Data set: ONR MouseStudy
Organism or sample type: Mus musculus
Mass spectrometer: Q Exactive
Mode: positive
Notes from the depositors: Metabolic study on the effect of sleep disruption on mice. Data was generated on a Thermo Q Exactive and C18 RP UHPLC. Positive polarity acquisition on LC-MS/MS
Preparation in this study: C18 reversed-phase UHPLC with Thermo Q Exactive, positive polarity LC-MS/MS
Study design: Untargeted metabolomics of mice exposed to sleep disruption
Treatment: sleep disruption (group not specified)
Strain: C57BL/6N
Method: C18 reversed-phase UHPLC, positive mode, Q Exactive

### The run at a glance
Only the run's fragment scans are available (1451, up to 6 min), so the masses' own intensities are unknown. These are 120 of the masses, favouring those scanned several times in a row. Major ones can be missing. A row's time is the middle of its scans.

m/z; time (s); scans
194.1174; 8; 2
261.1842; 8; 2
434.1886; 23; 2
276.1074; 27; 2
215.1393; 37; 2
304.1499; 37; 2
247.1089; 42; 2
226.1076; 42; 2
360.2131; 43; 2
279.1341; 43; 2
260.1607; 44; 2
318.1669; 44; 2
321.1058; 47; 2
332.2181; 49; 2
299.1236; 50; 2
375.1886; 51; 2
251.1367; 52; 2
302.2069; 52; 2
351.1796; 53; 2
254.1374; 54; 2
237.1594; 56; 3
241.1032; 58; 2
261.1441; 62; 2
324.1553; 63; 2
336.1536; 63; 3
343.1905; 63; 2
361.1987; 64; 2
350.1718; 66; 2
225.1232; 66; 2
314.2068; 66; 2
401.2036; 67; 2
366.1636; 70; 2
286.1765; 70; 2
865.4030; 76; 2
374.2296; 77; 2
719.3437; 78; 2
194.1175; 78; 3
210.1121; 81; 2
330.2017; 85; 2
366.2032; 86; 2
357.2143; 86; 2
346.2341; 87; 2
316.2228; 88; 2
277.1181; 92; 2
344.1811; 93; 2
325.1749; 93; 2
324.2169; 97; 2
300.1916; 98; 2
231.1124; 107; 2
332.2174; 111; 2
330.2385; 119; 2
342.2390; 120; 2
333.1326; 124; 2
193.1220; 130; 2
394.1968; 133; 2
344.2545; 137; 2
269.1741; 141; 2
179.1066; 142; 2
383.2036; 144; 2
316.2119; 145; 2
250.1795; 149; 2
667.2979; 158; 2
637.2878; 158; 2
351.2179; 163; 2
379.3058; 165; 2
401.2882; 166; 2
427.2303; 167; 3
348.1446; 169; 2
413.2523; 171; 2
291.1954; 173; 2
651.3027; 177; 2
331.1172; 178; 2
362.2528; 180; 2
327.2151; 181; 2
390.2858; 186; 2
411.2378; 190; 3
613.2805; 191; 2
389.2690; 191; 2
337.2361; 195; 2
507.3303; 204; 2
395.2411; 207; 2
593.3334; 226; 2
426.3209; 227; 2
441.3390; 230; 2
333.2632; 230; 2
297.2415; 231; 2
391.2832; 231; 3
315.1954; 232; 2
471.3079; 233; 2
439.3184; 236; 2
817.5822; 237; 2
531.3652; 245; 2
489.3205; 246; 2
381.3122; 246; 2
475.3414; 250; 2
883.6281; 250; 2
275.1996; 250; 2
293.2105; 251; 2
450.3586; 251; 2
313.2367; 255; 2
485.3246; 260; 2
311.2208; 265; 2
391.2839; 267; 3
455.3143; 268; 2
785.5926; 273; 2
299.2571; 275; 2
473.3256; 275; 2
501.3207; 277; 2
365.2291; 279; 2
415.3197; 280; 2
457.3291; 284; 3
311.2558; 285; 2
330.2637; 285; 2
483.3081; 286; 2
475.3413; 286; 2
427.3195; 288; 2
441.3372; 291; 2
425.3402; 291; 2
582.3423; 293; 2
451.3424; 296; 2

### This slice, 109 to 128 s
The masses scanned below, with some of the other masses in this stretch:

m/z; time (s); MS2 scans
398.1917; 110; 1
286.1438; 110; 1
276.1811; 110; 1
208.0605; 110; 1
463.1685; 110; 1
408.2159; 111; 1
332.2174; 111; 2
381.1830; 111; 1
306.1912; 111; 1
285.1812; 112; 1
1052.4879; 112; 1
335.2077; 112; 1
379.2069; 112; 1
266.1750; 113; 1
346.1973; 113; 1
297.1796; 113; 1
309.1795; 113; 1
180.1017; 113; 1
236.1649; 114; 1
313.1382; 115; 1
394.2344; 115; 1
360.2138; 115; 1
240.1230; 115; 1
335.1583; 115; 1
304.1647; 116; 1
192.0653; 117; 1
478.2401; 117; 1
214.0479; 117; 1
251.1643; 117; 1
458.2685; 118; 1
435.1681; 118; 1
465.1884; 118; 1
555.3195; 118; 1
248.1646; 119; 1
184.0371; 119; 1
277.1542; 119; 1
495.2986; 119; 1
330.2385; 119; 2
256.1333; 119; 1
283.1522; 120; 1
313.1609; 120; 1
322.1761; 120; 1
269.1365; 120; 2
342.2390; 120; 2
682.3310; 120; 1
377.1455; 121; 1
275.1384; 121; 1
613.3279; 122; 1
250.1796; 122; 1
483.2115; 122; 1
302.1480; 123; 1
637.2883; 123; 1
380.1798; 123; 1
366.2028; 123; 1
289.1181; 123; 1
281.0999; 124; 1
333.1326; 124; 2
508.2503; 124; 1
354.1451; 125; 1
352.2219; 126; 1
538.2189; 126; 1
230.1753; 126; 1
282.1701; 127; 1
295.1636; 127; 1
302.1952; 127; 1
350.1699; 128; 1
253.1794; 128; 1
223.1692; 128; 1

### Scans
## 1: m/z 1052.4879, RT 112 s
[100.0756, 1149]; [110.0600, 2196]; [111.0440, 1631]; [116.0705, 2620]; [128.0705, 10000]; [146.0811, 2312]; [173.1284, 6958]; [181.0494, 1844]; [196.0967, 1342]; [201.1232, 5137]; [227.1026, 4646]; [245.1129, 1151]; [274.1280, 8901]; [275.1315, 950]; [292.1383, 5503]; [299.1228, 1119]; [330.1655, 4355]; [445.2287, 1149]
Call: Low-mass fragments fit 146.0811 C6H12NO3+, 116.0705 C5H10NO2+. No formula scored well. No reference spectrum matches.

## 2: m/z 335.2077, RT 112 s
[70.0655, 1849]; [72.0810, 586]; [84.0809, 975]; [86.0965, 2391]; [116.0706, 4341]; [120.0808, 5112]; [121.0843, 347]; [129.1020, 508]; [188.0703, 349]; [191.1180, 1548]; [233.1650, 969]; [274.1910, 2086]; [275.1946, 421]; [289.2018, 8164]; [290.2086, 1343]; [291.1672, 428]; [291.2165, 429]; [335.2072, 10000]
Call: Tentative composition C17H27N4O3+. A better scan would help confirm this.
Annotated peaks: 70.0655: C4H8N+ | 72.0810: C4H10N+ | 84.0809: C5H10N+ | 86.0965: C5H12N+ | 116.0706: C5H10NO2+ | 120.0808: C8H10N+ | 129.1020: C6H13N2O+ | 188.0703: C11H10NO2+ | 191.1180: C11H15N2O+ | 233.1650: C14H21N2O+ | 274.1910: C16H24N3O+ | 289.2018: C16H25N4O+ | 290.2086: C16H26N4O+• | 291.2165: C16H27N4O+ | 335.2072: C17H27N4O3+ (precursor)

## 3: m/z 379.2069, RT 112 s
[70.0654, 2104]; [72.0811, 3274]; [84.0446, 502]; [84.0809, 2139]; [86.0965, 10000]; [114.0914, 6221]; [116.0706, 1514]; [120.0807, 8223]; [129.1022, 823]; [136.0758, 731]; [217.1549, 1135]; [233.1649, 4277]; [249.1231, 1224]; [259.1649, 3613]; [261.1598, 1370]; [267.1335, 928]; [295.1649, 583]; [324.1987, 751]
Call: Mass differences fit C6H10O5 to 217.1549. Low-mass fragments fit 120.0807 C8H10N+, 116.0706 C5H10NO2+, 86.0965 C5H12N+, 84.0809 C5H10N+, 84.0446 C4H6NO+, 72.0811 C4H10N+, 70.0654 C4H8N+. Candidate ion formulas, none certain: C16H31N2O8+, score 0.25. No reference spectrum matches.

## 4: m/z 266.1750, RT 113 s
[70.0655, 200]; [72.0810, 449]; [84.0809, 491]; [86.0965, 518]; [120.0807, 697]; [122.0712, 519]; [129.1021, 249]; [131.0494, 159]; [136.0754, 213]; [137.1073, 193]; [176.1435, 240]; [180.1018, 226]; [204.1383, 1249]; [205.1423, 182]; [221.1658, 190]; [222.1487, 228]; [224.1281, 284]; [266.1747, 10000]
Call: The ion is C15H24NO3+.
Annotated peaks: 70.0655: C4H8N+ | 72.0810: C4H10N+ | 84.0809: C5H10N+ | 86.0965: C5H12N+ | 120.0807: C8H10N+ | 131.0494: C9H7O+ | 136.0754: C8H10NO+ | 176.1435: C12H18N+ | 180.1018: C10H14NO2+ | 204.1383: C13H18NO+ | 222.1487: C13H20NO2+ | 224.1281: C12H18NO3+ | 266.1747: C15H24NO3+ (precursor)

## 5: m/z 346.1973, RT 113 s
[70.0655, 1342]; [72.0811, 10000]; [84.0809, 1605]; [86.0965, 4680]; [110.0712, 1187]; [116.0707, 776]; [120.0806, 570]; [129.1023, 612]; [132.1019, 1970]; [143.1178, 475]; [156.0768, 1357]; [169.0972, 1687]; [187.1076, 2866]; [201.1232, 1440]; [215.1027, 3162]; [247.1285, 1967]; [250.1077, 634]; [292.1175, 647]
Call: C15H28N3O6+; most likely C15H27N3O6 as [M+H]+. No structure assigned. Class: Polypeptides.
Annotated peaks: 70.0655: C4H8N+ | 72.0811: C4H10N+ | 84.0809: C5H10N+ | 86.0965: C5H12N+ | 110.0712: C5H8N3+ | 116.0707: C5H10NO2+ | 120.0806: C8H10N+ | 129.1023: C6H13N2O+ | 132.1019: C6H14NO2+ | 143.1178: C7H15N2O+ | 156.0768: C6H10N3O2+ | 169.0972: C8H13N2O2+ | 187.1076: C8H15N2O3+ | 201.1232: C9H17N2O3+ | 215.1027: C9H15N2O4+ | 247.1285: C10H19N2O5+ | 250.1077: C13H16NO4+
Ranked candidates for C15H27N3O6 [M+H]+: Val-Asp-Ile, CCC(C)C(NC(=O)C(CC(=O)O)NC(=O)C(N)C(C)C)C(=O)O, p=0.09 | Val-Asp-Leu, CC(C)CC(NC(=O)C(CC(=O)O)NC(=O)C(N)C(C)C)C(=O)O, p=0.07 | something else, p=0.84

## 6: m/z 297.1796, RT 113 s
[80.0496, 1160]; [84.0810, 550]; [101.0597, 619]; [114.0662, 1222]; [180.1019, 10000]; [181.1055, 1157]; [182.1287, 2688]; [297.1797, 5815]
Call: Low-mass fragments fit 84.0810 C5H10N+, 80.0496 C5H6N+. Candidate ion formulas, none certain: C15H25N2O4+, score 0.26. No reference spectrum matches.

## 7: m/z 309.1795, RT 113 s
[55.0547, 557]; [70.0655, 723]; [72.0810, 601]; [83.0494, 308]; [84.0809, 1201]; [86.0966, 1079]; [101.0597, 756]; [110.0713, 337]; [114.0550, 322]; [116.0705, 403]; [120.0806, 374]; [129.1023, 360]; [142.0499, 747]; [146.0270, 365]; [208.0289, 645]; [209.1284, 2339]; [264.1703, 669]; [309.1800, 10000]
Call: C16H25N2O4+; most likely C16H24N2O4 as [M+H]+. No structure assigned. A better scan would help confirm this.
Annotated peaks: 55.0547: C4H7+ | 70.0655: C4H8N+ | 72.0810: C4H10N+ | 83.0494: C5H7O+ | 84.0809: C5H10N+ | 86.0966: C5H12N+ | 101.0597: C5H9O2+ | 114.0550: C5H8NO2+ | 116.0705: C5H10NO2+ | 120.0806: C8H10N+ | 129.1023: C6H13N2O+ | 142.0499: C6H8NO3+ | 209.1284: C11H17N2O2+ | 309.1800: C16H25N2O4+ (precursor)

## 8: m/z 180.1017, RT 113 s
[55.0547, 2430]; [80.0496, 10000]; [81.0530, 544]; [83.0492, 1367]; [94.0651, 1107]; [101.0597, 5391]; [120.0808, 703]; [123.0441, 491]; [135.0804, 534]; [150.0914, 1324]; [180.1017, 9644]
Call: The ion is C10H14NO2+.
Annotated peaks: 55.0547: C4H7+ | 80.0496: C5H6N+ | 83.0492: C5H7O+ | 94.0651: C6H8N+ | 101.0597: C5H9O2+ | 120.0808: C8H10N+ | 123.0441: C7H7O2+ | 135.0804: C9H11O+ | 150.0914: C9H12NO+ | 180.1017: C10H14NO2+ (precursor)

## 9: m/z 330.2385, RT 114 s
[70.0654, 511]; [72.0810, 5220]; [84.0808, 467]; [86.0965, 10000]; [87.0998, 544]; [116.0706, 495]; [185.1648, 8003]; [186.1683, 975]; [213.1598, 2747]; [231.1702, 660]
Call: C16H32N3O4+; most likely C16H31N3O4 as [M+H]+. No structure assigned. Class: Polypeptides.
Annotated peaks: 70.0654: C4H8N+ | 72.0810: C4H10N+ | 84.0808: C5H10N+ | 86.0965: C5H12N+ | 116.0706: C5H10NO2+ | 185.1648: C10H21N2O+ | 213.1598: C11H21N2O2+ | 231.1702: C11H23N2O3+
Ranked candidates for C16H31N3O4 [M+H]+: Leu-Val-Val, CC(C)CC(N)C(=O)NC(C(=O)NC(C(=O)O)C(C)C)C(C)C, p=0.11 | Ile-Val-Val, CCC(C)C(N)C(=O)NC(C(=O)NC(C(=O)O)C(C)C)C(C)C, p=0.05 | Val-Ile-Val, CCC(C)C(NC(=O)C(N)C(C)C)C(=O)NC(C(=O)O)C(C)C, p=0.05 | Val-Leu-Val, CC(C)CC(NC(=O)C(N)C(C)C)C(=O)NC(C(=O)O)C(C)C, p=0.03 | something else, p=0.76

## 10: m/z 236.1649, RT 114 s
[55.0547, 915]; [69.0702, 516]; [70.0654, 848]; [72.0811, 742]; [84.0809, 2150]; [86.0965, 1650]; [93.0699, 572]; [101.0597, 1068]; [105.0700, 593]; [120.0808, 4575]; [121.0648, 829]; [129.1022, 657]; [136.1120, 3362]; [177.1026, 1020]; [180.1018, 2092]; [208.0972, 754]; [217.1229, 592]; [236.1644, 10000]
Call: Tentative composition C14H22NO2+.
Annotated peaks: 55.0547: C4H7+ | 69.0702: C5H9+ | 70.0654: C4H8N+ | 72.0811: C4H10N+ | 84.0809: C5H10N+ | 86.0965: C5H12N+ | 93.0699: C7H9+ | 101.0597: C5H9O2+ | 105.0700: C8H9+ | 120.0808: C8H10N+ | 121.0648: C8H9O+ | 136.1120: C9H14N+ | 180.1018: C10H14NO2+ | 236.1644: C14H22NO2+ (precursor)

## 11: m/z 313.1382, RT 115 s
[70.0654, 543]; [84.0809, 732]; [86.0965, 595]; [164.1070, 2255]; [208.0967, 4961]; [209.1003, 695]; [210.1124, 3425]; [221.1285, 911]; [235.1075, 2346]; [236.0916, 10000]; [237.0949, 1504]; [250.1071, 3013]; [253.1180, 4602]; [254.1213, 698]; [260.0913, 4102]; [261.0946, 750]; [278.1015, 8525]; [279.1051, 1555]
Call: The ion is C14H21N2O6+. Class: Carboxylic acids and derivatives.
Annotated peaks: 70.0654: C4H8N+ | 84.0809: C5H10N+ | 86.0965: C5H12N+ | 164.1070: C10H14NO+ | 208.0967: C11H14NO3+ | 210.1124: C11H16NO3+ | 221.1285: C12H17N2O2+ | 235.1075: C12H15N2O3+ | 236.0916: C12H14NO4+ | 250.1071: C13H16NO4+ | 253.1180: C12H17N2O4+ | 260.0913: C14H14NO4+ | 278.1015: C14H16NO5+

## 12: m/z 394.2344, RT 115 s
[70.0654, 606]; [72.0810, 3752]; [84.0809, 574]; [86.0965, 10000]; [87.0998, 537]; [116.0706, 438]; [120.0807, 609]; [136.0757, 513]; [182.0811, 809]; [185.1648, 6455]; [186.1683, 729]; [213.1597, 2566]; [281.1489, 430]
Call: C20H32N3O5+; most likely C20H31N3O5 as [M+H]+. No structure assigned. Class: Polypeptides.
Annotated peaks: 70.0654: C4H8N+ | 72.0810: C4H10N+ | 84.0809: C5H10N+ | 86.0965: C5H12N+ | 116.0706: C5H10NO2+ | 120.0807: C8H10N+ | 136.0757: C8H10NO+ | 182.0811: C9H12NO3+ | 185.1648: C10H21N2O+ | 213.1597: C11H21N2O2+ | 281.1489: C14H21N2O4+
Ranked candidates for C20H31N3O5 [M+H]+: Ile-Val-Tyr, CCC(C)C(N)C(=O)NC(C(=O)NC(Cc1ccc(O)cc1)C(=O)O)C(C)C, p=0.06 | Val-Ile-Tyr, CCC(C)C(NC(=O)C(N)C(C)C)C(=O)NC(Cc1ccc(O)cc1)C(=O)O, p=0.05 | something else, p=0.89

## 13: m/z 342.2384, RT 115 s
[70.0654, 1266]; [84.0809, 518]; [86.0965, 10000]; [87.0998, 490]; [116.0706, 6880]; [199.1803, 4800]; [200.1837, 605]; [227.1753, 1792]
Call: Tentatively Ile-Ile-Pro, CCC(C)C(N)C(=O)NC(C(=O)N1CCCC1C(=O)O)C(C)CC or a related isomer (C17H31N3O4, [M+H]+). Class: Carboxylic acids and derivatives.
Annotated peaks: 70.0654: C4H8N+ | 84.0809: C5H10N+ | 86.0965: C5H12N+ | 116.0706: C5H10NO2+ | 199.1803: C11H23N2O+ | 227.1753: C12H23N2O2+
Ranked candidates for C17H31N3O4 [M+H]+: Ile-Ile-Pro, CCC(C)C(N)C(=O)NC(C(=O)N1CCCC1C(=O)O)C(C)CC, p=0.25 | Ile-Leu-Pro, CCC(C)C(N)C(=O)NC(CC(C)C)C(=O)N1CCCC1C(=O)O, p=0.08 | Leu-Ile-Pro, CCC(C)C(NC(=O)C(N)CC(C)C)C(=O)N1CCCC1C(=O)O, p=0.05 | Leu-Leu-Pro, CC(C)CC(N)C(=O)NC(CC(C)C)C(=O)N1CCCC1C(=O)O, p=0.05 | something else, p=0.57

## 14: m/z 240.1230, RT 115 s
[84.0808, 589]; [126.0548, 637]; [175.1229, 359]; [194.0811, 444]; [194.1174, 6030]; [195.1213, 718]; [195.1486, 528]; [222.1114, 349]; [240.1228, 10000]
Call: C12H18NO4+; most likely C12H17NO4 as [M+H]+. No structure assigned. Class: Carboxylic acids and derivatives.
Annotated peaks: 84.0808: C5H10N+ | 126.0548: C6H8NO2+ | 194.0811: C10H12NO3+ | 194.1174: C11H16NO2+ | 222.1114: C12H16NO3+ | 240.1228: C12H18NO4+ (precursor)

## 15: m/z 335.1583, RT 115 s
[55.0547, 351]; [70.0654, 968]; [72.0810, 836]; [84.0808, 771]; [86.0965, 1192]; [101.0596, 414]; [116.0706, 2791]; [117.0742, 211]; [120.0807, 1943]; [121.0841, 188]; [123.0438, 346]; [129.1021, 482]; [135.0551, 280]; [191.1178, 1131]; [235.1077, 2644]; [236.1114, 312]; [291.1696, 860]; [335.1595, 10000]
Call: Mass differences fit CO2 to 291.1696. Low-mass fragments fit 120.0807 C8H10N+, 116.0706 C5H10NO2+, 86.0965 C5H12N+, 84.0808 C5H10N+, 72.0810 C4H10N+, 70.0654 C4H8N+, 55.0547 C4H7+. Candidate ion formulas, none certain: C17H23N2O5+, score 0.49. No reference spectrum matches.

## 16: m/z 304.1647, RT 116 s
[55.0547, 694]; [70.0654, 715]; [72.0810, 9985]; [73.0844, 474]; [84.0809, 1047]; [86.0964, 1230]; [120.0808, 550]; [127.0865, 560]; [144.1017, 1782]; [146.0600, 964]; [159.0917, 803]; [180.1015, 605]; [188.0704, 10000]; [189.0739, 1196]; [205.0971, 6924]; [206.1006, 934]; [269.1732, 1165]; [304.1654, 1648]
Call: Neutral formula C16H21N3O3 ([M+H]+); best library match Val-trp, SMILES CC(C)C(N)C(=O)NC(Cc1c[nH]c2ccccc12)C(=O)O. Belongs to Organic acids and derivatives > Carboxylic acids and derivatives.
Annotated peaks: 55.0547: C4H7+ | 70.0654: C4H8N+ | 72.0810: C4H10N+ valine immonium | 84.0809: C5H10N+ | 86.0964: C5H12N+ | 120.0808: C8H10N+ | 127.0865: C6H11N2O+ | 144.1017: C7H14NO2+ | 146.0600: C9H8NO+ | 159.0917: C10H11N2+ tryptophan immonium | 180.1015: C10H14NO2+ | 188.0704: C11H10NO2+ (piece *C(Cc1c[nH]c2ccccc12)C(=O)O) | 205.0971: C11H13N2O2+ (piece *NC(Cc1c[nH]c2ccccc12)C(=O)O) | 304.1654: C16H22N3O3+ (precursor)

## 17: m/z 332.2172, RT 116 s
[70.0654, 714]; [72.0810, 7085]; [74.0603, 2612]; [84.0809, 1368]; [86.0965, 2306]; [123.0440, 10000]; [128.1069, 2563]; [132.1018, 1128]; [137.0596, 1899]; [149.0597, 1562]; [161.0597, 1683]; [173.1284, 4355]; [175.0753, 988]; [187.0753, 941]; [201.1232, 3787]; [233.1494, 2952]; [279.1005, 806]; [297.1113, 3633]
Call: C15H30N3O5+; most likely C15H29N3O5 as [M+H]+. No structure assigned.
Annotated peaks: 70.0654: C4H8N+ | 72.0810: C4H10N+ | 74.0603: C3H8NO+ | 84.0809: C5H10N+ | 86.0965: C5H12N+ | 123.0440: C7H7O2+ | 128.1069: C7H14NO+ | 132.1018: C6H14NO2+ | 137.0596: C8H9O2+ | 149.0597: C9H9O2+ | 161.0597: C10H9O2+ | 173.1284: C8H17N2O2+ | 175.0753: C11H11O2+ | 201.1232: C9H17N2O3+ | 233.1494: C10H21N2O4+

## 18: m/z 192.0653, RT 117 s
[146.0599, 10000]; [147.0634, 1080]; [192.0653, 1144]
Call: [M+H]+ of C10H9NO3; best candidate, uncertain: 5-hydroxyindole-3-acetic acid, O=C(O)Cc1c[nH]c2ccc(O)cc12.
Annotated peaks: 146.0599: C9H8NO+ | 192.0653: C10H10NO3+ (precursor)
Ranked candidates for C10H9NO3 [M+H]+: 5-hydroxyindole-3-acetic acid, O=C(O)Cc1c[nH]c2ccc(O)cc12, p=0.52 | (2-oxo-2,3-dihydro-1H-indol-3-yl)acetic acid, O=C(O)CC1C(O)=Nc2ccccc21, p=0.04 | something else, p=0.44

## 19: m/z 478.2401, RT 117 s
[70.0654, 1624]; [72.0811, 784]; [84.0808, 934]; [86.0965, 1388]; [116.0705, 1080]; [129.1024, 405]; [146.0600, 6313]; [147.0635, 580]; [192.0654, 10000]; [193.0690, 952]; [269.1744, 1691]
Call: Tentative composition C25H36NO8+.
Annotated peaks: 70.0654: C4H8N+ | 72.0811: C4H10N+ | 84.0808: C5H10N+ | 86.0965: C5H12N+ | 116.0705: C5H10NO2+ | 146.0600: C9H8NO+ | 192.0654: C10H10NO3+ | 269.1744: C15H25O4+

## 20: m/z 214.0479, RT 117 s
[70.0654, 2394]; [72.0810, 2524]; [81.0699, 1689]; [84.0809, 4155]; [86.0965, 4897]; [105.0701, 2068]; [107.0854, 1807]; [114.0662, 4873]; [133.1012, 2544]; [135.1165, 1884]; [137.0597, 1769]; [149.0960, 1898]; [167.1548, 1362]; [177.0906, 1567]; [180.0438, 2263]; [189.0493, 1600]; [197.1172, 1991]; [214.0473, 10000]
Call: Comes out with scan 18, and together they fit one molecule, C10H9NO3, as [M+H]+ there and [M+Na]+ here. That would make the ion C10H9NNaO3+.

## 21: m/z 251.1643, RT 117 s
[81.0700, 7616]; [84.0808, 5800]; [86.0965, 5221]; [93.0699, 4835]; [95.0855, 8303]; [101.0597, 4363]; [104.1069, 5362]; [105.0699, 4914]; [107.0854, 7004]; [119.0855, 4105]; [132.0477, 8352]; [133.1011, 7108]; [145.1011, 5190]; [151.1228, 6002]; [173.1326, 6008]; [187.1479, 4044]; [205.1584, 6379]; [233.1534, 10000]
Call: Mass differences fit H2O to 233.1534, CH2O2 to 205.1584, CH2O2 + H2O to 187.1479. Low-mass fragments fit 173.1326 C13H17+, 145.1011 C11H13+, 119.0855 C9H11+, 107.0854 C8H11+, 105.0699 C8H9+, 104.1069 C5H14NO+, 95.0855 C7H11+, 93.0699 C7H9+, 86.0965 C5H12N+, 84.0808 C5H10N+, 81.0700 C6H9+. No formula scored well. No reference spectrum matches.

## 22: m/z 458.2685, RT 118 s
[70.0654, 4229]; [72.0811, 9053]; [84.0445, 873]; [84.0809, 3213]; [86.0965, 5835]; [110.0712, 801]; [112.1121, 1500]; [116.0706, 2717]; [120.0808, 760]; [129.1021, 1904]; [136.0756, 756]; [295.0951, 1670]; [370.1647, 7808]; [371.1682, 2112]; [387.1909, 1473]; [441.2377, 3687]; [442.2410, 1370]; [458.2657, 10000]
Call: Low-mass fragments fit 120.0808 C8H10N+, 116.0706 C5H10NO2+, 112.1121 C7H14N+, 86.0965 C5H12N+, 84.0809 C5H10N+, 84.0445 C4H6NO+, 72.0811 C4H10N+, 70.0654 C4H8N+. No formula scored well. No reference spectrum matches.

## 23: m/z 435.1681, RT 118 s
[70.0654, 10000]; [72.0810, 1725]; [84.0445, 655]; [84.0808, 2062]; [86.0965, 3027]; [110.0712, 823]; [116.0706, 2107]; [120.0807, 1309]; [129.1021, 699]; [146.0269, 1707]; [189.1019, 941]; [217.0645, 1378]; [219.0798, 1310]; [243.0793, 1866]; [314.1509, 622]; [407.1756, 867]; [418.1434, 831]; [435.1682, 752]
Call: Low-mass fragments fit 120.0807 C8H10N+, 116.0706 C5H10NO2+, 86.0965 C5H12N+, 84.0808 C5H10N+, 84.0445 C4H6NO+, 72.0810 C4H10N+, 70.0654 C4H8N+. Candidate ion formulas, none certain: C20H27N4O5S+, score 0.26. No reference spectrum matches.

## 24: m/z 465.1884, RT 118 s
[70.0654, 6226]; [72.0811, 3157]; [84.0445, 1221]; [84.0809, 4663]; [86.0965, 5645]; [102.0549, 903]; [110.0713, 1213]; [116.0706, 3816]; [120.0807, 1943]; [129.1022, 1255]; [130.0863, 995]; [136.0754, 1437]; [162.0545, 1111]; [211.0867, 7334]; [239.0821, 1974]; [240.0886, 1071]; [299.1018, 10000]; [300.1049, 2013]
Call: Low-mass fragments fit 120.0807 C8H10N+, 116.0706 C5H10NO2+, 102.0549 C4H8NO2+, 86.0965 C5H12N+, 84.0809 C5H10N+, 84.0445 C4H6NO+, 72.0811 C4H10N+, 70.0654 C4H8N+. No formula scored well. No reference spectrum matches.

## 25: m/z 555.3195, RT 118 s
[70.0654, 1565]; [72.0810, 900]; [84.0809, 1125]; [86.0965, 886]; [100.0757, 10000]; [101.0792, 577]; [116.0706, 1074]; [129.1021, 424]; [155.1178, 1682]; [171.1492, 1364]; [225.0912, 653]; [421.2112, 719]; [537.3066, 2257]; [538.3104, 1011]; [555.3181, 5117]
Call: C30H43N4O6+; most likely C30H42N4O6 as [M+H]+. No structure assigned. A better scan would help confirm this.
Annotated peaks: 70.0654: C4H8N+ | 72.0810: C4H10N+ | 84.0809: C5H10N+ | 86.0965: C5H12N+ | 100.0757: C5H10NO+ | 116.0706: C5H10NO2+ | 129.1021: C6H13N2O+ | 155.1178: C8H15N2O+ | 171.1492: C9H19N2O+ | 225.0912: C15H13O2+ | 421.2112: C25H29N2O4+ | 537.3066: C30H41N4O5+ | 555.3181: C30H43N4O6+ (precursor)

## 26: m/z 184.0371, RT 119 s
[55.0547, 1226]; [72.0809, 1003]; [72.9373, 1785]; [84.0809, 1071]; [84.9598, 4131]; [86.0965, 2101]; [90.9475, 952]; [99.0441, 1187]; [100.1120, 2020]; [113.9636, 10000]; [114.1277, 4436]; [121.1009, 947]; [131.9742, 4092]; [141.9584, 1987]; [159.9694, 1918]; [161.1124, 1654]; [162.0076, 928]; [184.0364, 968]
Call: Likely inorganic or metal-containing ion. A better scan would help confirm this.

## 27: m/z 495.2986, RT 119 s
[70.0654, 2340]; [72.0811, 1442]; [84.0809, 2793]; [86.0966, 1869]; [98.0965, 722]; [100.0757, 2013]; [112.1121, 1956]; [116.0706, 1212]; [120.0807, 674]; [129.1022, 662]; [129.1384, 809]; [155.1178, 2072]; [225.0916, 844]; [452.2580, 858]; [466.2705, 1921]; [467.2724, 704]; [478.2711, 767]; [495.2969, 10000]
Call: C28H39N4O4+; most likely C28H38N4O4 as [M+H]+. No structure assigned. Class: Macrolactams.
Annotated peaks: 70.0654: C4H8N+ | 72.0811: C4H10N+ | 84.0809: C5H10N+ | 86.0966: C5H12N+ | 98.0965: C6H12N+ | 100.0757: C5H10NO+ | 112.1121: C7H14N+ | 116.0706: C5H10NO2+ | 120.0807: C8H10N+ | 129.1022: C6H13N2O+ | 129.1384: C7H17N2+ | 155.1178: C8H15N2O+ | 225.0916: C15H13O2+ | 466.2705: C27H36N3O4+ | 478.2711: C28H36N3O4+ | 495.2969: C28H39N4O4+ (precursor)
Ranked candidates for C28H38N4O4 [M+H]+: O=C1CC2NCCCNCCCCN(CCCN1)C(=O)CCc1ccc(O)c(c1)Oc1ccc2cc1 (in silico), p=0.17 | O=C1CC2NCCCNCCCCN(CCCN1)C(=O)C(Cc1ccc(O)cc1)c1cc2ccc1O (in silico), p=0.03 | something else, p=0.80

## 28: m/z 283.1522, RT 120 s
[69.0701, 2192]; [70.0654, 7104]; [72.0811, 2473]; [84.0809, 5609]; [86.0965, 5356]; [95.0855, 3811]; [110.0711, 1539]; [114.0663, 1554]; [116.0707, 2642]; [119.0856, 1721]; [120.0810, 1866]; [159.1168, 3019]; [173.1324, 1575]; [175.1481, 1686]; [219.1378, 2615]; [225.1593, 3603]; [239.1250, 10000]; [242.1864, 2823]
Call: Low-mass fragments fit 173.1324 C13H17+, 159.1168 C12H15+, 120.0810 C8H10N+, 119.0856 C9H11+, 116.0707 C5H10NO2+, 95.0855 C7H11+, 86.0965 C5H12N+, 84.0809 C5H10N+, 72.0811 C4H10N+, 70.0654 C4H8N+, 69.0701 C5H9+. No formula scored well. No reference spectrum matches.

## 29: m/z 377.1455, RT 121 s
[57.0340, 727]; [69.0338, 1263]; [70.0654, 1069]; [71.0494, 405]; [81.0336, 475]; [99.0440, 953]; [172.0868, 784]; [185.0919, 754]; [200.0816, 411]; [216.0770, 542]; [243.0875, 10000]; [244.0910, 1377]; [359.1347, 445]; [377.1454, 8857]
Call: Neutral formula C17H20N4O6 ([M+H]+); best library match Riboflavin, SMILES Cc1cc2nc3c(=O)[nH]c(=O)nc-3n(CC(O)C(O)C(O)CO)c2cc1C. Compound class: Organoheterocyclic compounds / Pteridines and derivatives.
Annotated peaks: 57.0340: C3H5O+ | 69.0338: C4H5O+ | 71.0494: C4H7O+ | 81.0336: C5H5O+ | 99.0440: C5H7O2+ | 172.0868: C10H10N3+ | 200.0816: C11H10N3O+ | 216.0770: C11H10N3O2+ | 359.1347: C17H19N4O5+ | 377.1454: C17H21N4O6+ (precursor)

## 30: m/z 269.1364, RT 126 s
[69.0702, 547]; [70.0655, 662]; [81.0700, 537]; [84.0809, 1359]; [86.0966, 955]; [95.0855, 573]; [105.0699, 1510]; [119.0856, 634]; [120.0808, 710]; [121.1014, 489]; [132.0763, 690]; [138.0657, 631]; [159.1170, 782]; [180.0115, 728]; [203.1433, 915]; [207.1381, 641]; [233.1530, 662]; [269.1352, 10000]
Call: Low-mass fragments fit 159.1170 C12H15+, 138.0657 C6H8N3O+, 120.0808 C8H10N+, 119.0856 C9H11+, 105.0699 C8H9+, 95.0855 C7H11+, 86.0966 C5H12N+, 84.0809 C5H10N+, 81.0700 C6H9+, 70.0655 C4H8N+, 69.0702 C5H9+. No formula scored well. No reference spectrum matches.

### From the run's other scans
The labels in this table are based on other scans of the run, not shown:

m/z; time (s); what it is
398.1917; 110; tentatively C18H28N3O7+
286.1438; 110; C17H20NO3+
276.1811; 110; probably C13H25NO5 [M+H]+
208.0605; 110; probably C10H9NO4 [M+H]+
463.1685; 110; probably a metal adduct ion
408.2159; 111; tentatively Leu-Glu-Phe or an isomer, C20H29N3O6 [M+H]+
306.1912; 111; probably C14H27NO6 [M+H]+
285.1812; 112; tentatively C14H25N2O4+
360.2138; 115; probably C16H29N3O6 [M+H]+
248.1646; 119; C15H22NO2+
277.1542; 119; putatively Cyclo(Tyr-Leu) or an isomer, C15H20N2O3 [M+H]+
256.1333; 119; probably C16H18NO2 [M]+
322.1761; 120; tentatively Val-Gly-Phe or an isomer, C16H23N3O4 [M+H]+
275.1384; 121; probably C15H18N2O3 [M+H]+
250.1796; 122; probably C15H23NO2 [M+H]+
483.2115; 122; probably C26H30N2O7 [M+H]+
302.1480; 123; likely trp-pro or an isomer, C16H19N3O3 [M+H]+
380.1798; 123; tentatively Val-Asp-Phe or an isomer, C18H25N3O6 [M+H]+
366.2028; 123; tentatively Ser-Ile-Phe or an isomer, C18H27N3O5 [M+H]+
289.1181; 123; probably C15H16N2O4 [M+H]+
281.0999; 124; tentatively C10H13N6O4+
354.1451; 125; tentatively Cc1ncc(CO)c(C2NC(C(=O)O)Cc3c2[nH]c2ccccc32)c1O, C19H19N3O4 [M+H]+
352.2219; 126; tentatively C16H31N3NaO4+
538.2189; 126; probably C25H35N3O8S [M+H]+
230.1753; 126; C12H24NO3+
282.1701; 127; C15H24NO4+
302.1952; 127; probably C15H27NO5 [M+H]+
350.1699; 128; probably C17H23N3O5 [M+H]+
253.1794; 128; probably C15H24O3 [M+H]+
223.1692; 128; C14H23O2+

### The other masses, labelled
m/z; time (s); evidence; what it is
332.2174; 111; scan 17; probably C15H29N3O5 [M+H]+
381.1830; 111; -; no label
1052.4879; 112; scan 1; no label
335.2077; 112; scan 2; tentatively C17H27N4O3+
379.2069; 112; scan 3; no label
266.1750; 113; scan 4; C15H24NO3+
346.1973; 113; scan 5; probably C15H27N3O6 [M+H]+
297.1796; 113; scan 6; no label
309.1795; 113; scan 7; probably C16H24N2O4 [M+H]+
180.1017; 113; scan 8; C10H14NO2+
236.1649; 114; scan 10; tentatively C14H22NO2+
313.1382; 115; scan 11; C14H21N2O6+
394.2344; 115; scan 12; probably C20H31N3O5 [M+H]+
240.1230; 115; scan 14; probably C12H17NO4 [M+H]+
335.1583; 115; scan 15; no label
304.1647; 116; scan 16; putatively Val-trp, C16H21N3O3 [M+H]+
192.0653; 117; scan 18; tentatively 5-hydroxyindole-3-acetic acid, C10H9NO3 [M+H]+
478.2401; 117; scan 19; tentatively C25H36NO8+
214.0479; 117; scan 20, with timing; probably [M+Na]+ of the molecule that gives 192.0653 (tentatively 5-hydroxyindole-3-acetic acid)
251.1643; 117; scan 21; no label
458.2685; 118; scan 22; no label
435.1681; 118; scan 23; no label
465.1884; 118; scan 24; no label
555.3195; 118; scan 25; probably C30H42N4O6 [M+H]+
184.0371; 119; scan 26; probably an inorganic or metal-containing ion
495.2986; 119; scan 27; probably C28H38N4O4 [M+H]+
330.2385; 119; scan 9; probably C16H31N3O4 [M+H]+
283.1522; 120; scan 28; no label
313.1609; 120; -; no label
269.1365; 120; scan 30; no label
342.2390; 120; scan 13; tentatively Ile-Ile-Pro or an isomer, C17H31N3O4 [M+H]+
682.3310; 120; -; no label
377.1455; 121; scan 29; putatively Riboflavin, C17H20N4O6 [M+H]+
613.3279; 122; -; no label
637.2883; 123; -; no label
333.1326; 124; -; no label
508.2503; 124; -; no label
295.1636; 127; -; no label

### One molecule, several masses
- At 117 s, 2 masses probably come from one molecule, tentatively 5-hydroxyindole-3-acetic acid (C10H9NO3): 192.0653 [M+H]+ and 214.0479 [M+Na]+.